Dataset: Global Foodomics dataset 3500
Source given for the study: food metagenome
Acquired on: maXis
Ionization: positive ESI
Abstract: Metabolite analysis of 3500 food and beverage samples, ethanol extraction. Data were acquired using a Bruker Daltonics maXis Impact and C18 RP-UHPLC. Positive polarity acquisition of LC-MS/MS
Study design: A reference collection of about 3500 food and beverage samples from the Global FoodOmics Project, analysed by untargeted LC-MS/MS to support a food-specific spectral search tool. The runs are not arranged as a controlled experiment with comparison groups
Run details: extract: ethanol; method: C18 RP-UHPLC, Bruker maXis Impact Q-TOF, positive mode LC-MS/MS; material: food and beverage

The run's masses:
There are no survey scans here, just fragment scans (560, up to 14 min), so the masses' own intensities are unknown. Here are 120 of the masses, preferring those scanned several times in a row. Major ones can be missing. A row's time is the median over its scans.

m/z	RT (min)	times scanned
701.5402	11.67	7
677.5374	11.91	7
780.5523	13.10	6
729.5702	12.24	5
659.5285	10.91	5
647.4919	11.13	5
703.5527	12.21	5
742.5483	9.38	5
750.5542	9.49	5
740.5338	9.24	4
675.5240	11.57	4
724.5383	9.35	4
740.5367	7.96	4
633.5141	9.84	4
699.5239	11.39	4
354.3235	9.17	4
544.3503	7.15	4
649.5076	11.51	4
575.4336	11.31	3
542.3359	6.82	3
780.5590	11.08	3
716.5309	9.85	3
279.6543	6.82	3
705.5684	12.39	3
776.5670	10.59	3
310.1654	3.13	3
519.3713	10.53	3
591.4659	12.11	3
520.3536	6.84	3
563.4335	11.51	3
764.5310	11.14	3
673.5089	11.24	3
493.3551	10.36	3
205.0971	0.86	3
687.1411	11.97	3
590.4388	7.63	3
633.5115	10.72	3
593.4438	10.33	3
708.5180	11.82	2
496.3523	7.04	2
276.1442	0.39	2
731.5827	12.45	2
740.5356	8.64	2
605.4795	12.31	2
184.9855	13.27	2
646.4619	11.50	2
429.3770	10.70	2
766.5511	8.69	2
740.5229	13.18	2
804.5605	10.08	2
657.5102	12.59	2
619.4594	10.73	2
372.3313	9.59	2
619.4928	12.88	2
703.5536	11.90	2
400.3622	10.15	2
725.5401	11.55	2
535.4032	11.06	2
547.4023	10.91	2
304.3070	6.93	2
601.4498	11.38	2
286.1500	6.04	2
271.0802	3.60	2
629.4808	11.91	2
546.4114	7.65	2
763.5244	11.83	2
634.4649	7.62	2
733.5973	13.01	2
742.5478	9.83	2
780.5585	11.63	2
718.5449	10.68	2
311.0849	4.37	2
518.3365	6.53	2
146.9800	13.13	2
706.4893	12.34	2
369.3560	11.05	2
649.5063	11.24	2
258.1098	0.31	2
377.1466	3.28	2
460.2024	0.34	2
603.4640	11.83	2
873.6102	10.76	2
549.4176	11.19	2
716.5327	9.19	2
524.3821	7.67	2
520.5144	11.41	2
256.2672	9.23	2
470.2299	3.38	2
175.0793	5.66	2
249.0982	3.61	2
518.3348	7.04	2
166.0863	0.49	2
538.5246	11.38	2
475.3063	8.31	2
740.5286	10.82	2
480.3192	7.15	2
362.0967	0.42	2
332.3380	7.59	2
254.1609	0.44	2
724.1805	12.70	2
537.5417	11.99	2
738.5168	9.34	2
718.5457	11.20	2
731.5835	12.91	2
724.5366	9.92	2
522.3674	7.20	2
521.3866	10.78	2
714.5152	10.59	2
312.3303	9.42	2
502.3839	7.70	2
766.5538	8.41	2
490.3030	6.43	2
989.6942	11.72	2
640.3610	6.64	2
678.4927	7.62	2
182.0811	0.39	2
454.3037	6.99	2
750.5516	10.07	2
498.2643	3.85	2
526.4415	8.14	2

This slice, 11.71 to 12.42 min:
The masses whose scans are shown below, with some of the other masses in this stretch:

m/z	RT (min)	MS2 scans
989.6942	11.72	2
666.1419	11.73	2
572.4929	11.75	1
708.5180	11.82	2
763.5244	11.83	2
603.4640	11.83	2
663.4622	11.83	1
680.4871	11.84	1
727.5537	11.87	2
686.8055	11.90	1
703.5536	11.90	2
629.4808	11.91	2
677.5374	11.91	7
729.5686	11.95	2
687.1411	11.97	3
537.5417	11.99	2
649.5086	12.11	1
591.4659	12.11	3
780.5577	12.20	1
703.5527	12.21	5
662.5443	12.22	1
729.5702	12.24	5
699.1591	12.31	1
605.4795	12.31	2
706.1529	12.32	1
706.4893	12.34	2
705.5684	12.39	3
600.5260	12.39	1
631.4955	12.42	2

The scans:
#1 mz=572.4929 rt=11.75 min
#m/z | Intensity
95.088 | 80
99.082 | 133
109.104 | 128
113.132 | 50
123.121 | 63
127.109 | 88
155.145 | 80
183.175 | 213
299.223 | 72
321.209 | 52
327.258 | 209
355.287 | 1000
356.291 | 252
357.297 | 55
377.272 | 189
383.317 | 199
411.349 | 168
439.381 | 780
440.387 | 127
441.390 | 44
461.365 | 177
C33H66NO6+; most likely C33H62O6 as [M+NH4]+. No structure assigned. (p = 0.98). Class: Glycerolipids.
Peaks: 113.132 = C8H17+; 183.175 = C12H23O+; 299.223 = C17H31O4+; 355.287 = C21H39O4+; 383.317 = C23H43O4+; 411.349 = C25H47O4+; 439.381 = C27H51O4+

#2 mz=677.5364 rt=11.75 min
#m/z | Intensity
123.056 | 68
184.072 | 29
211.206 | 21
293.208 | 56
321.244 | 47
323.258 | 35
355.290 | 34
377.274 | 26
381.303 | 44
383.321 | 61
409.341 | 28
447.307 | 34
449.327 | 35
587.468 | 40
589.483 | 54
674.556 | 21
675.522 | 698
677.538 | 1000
Best ion formula, uncertain: C39H74NaO7+. A better scan would help confirm this.

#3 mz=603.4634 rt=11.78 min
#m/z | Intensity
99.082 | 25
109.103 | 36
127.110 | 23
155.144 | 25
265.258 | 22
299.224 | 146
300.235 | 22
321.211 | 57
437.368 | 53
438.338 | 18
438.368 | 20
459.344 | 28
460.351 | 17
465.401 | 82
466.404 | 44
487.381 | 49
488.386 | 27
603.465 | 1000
Best ion formula, uncertain: C35H64NaO6+.
Peaks: 99.082 = C6H11O+; 155.144 = C10H19O+; 299.224 = C17H31O4+; 459.344 = C27H48NaO4+; 603.465 = C35H64NaO6+ precursor

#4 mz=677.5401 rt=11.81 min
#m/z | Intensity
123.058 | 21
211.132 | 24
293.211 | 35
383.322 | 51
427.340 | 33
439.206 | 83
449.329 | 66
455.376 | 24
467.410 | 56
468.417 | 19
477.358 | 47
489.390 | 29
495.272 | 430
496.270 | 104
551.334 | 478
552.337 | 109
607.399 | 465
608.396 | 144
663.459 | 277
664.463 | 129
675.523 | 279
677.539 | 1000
Best ion formula, uncertain: C39H74NaO7+. Some main peaks are unassigned, so the spectrum may be mixed.

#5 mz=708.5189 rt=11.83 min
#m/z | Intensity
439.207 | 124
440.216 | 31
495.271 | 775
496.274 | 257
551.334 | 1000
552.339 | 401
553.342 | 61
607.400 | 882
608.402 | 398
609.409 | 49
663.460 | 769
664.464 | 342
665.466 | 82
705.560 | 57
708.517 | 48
Tentative formulas, best first: C37H75NO9P+ 0.40. Precursor loses C2H7N to 663.460.

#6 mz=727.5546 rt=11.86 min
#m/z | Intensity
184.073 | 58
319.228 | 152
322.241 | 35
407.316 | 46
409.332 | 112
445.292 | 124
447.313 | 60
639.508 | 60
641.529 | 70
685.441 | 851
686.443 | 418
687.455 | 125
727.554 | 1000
Best ion formula, uncertain: C43H76NaO7+. A better scan would help confirm this.

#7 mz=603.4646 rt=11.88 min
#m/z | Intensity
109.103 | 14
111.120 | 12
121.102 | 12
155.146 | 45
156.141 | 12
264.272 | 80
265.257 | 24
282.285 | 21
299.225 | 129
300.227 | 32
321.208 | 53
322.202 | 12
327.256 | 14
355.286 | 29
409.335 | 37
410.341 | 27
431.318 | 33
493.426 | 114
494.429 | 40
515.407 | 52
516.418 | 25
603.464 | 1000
Best ion formula, uncertain: C35H64NaO6+.
Peaks: 121.102 = C9H13+; 299.225 = C17H31O4+; 321.208 = C19H29O4+; 355.286 = C21H39O4+; 603.464 = C35H64NaO6+ precursor

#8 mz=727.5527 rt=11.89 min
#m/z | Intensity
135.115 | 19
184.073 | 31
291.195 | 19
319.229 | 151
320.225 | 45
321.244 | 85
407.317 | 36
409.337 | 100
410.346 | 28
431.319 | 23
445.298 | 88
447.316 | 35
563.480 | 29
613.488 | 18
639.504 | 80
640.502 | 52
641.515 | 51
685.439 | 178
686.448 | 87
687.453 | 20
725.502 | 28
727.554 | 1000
Best ion formula, uncertain: C43H76NaO7+. A better scan would help confirm this. (p = 0.79).
Peaks: 319.229 = C20H31O3+; 321.244 = C20H33O3+; 407.317 = C25H43O4+; 431.319 = C27H43O4+; 445.298 = C27H41O5+; 563.480 = C37H64NaO2+; 613.488 = C39H65O5+; 639.504 = C41H67O5+; 727.554 = C43H76NaO7+ precursor

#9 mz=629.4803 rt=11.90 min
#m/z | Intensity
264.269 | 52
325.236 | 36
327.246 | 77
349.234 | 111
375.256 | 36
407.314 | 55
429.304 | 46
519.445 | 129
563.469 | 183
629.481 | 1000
Best ion formula, uncertain: C37H66NaO6+.
Peaks: 349.234 = C19H34NaO4+; 375.256 = C23H35O4+; 519.445 = C33H59O4+; 629.481 = C37H66NaO6+ precursor

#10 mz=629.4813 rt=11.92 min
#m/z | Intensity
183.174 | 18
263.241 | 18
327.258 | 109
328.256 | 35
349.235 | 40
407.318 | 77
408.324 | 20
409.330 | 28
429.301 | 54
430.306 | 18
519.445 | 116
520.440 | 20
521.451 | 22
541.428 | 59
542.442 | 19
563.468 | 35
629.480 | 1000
Best ion formula, uncertain: C37H66NaO6+.
Peaks: 183.174 = C12H23O+; 407.318 = C25H43O4+; 429.301 = C25H42NaO4+; 519.445 = C33H59O4+; 541.428 = C35H57O4+; 629.480 = C37H66NaO6+ precursor

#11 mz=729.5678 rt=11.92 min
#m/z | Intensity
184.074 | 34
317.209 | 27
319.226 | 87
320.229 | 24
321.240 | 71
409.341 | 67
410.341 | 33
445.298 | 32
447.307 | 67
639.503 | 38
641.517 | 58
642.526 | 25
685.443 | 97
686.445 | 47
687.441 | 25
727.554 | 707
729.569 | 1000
Best ion formula, uncertain: C43H78NaO7+. A better scan would help confirm this.

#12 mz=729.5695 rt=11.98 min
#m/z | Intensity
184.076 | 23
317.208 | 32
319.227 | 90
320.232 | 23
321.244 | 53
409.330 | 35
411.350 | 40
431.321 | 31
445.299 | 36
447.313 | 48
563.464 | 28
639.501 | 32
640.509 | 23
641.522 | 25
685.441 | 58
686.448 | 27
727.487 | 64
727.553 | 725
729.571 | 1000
Best ion formula, uncertain: C43H78NaO7+. A better scan would help confirm this.

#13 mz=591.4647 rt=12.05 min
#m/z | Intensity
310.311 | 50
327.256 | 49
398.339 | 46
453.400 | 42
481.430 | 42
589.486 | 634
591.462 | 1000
Best ion formula, uncertain: C34H64NaO6+. A better scan would help confirm this.

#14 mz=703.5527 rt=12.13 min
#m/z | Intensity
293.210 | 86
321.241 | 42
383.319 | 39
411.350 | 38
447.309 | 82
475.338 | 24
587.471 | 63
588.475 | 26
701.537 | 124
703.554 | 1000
Tentative formulas, best first: C43H75O7+ 0.44.

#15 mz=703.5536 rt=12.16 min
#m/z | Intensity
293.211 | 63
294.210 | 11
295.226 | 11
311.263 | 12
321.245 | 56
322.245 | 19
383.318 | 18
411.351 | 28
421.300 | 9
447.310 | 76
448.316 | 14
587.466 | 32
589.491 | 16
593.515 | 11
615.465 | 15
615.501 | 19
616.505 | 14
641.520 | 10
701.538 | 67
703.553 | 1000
Best ion formula, uncertain: C41H76NaO7+.
Peaks: 321.245 = C20H33O3+; 383.318 = C23H43O4+; 447.310 = C25H44NaO5+; 587.466 = C35H64NaO5+; 615.465 = C36H64NaO6+; 703.553 = C41H76NaO7+ precursor

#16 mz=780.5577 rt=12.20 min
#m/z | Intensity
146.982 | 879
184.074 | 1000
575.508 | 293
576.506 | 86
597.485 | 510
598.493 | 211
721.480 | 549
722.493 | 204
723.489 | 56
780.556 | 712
A weak lead: PC 36:5, C44H78NO8P, [M+H]+. (p = 0.58).
Peaks: 598.493 = C35H69NO4P+; 721.480 = C41H70O8P+; 780.556 = C44H79NO8P+ precursor

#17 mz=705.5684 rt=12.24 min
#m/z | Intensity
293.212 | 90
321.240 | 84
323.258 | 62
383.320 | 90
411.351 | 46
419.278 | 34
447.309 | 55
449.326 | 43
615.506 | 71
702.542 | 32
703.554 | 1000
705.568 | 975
Best ion formula, uncertain: C41H78NaO7+. A better scan would help confirm this.

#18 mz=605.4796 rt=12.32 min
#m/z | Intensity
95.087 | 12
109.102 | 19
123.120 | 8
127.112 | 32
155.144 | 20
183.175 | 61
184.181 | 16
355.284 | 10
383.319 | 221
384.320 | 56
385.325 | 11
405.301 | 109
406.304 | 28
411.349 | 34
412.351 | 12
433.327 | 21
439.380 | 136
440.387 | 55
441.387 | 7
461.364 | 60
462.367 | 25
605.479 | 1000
C35H66NaO6+; most likely C35H66O6 as [M+Na]+. No structure assigned. (p = 0.82). Class: Glycerolipids. A better scan would help confirm this.
Peaks: 109.102 = C8H13+; 127.112 = C8H15O+; 155.144 = C10H19O+; 183.175 = C12H23O+; 383.319 = C23H43O4+; 405.301 = C23H42NaO4+; 411.349 = C25H47O4+; 433.327 = C25H46NaO4+; 439.380 = C27H51O4+; 461.364 = C27H50NaO4+; 605.479 = C35H66NaO6+ precursor

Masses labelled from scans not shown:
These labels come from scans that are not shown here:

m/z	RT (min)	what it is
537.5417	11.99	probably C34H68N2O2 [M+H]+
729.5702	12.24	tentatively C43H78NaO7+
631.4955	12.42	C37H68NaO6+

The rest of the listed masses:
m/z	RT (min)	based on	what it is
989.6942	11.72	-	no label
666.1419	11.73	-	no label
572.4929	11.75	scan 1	probably C33H62O6 [M+NH4]+
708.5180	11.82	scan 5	no label
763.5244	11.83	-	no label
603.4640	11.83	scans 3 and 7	tentatively C35H64NaO6+
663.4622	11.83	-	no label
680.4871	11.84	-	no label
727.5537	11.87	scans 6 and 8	tentatively C43H76NaO7+
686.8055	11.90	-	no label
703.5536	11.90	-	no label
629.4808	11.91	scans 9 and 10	tentatively C37H66NaO6+
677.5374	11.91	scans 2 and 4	tentatively C39H74NaO7+
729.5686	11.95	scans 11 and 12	tentatively C43H78NaO7+
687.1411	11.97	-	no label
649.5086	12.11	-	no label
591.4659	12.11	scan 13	tentatively C34H64NaO6+
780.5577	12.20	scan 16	tentatively PC 36:5, C44H78NO8P [M+H]+
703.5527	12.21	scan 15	tentatively C41H76NaO7+
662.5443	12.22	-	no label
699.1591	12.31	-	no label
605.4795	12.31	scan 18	probably C35H66O6 [M+Na]+
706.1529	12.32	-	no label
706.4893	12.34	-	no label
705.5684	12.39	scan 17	tentatively C41H78NaO7+
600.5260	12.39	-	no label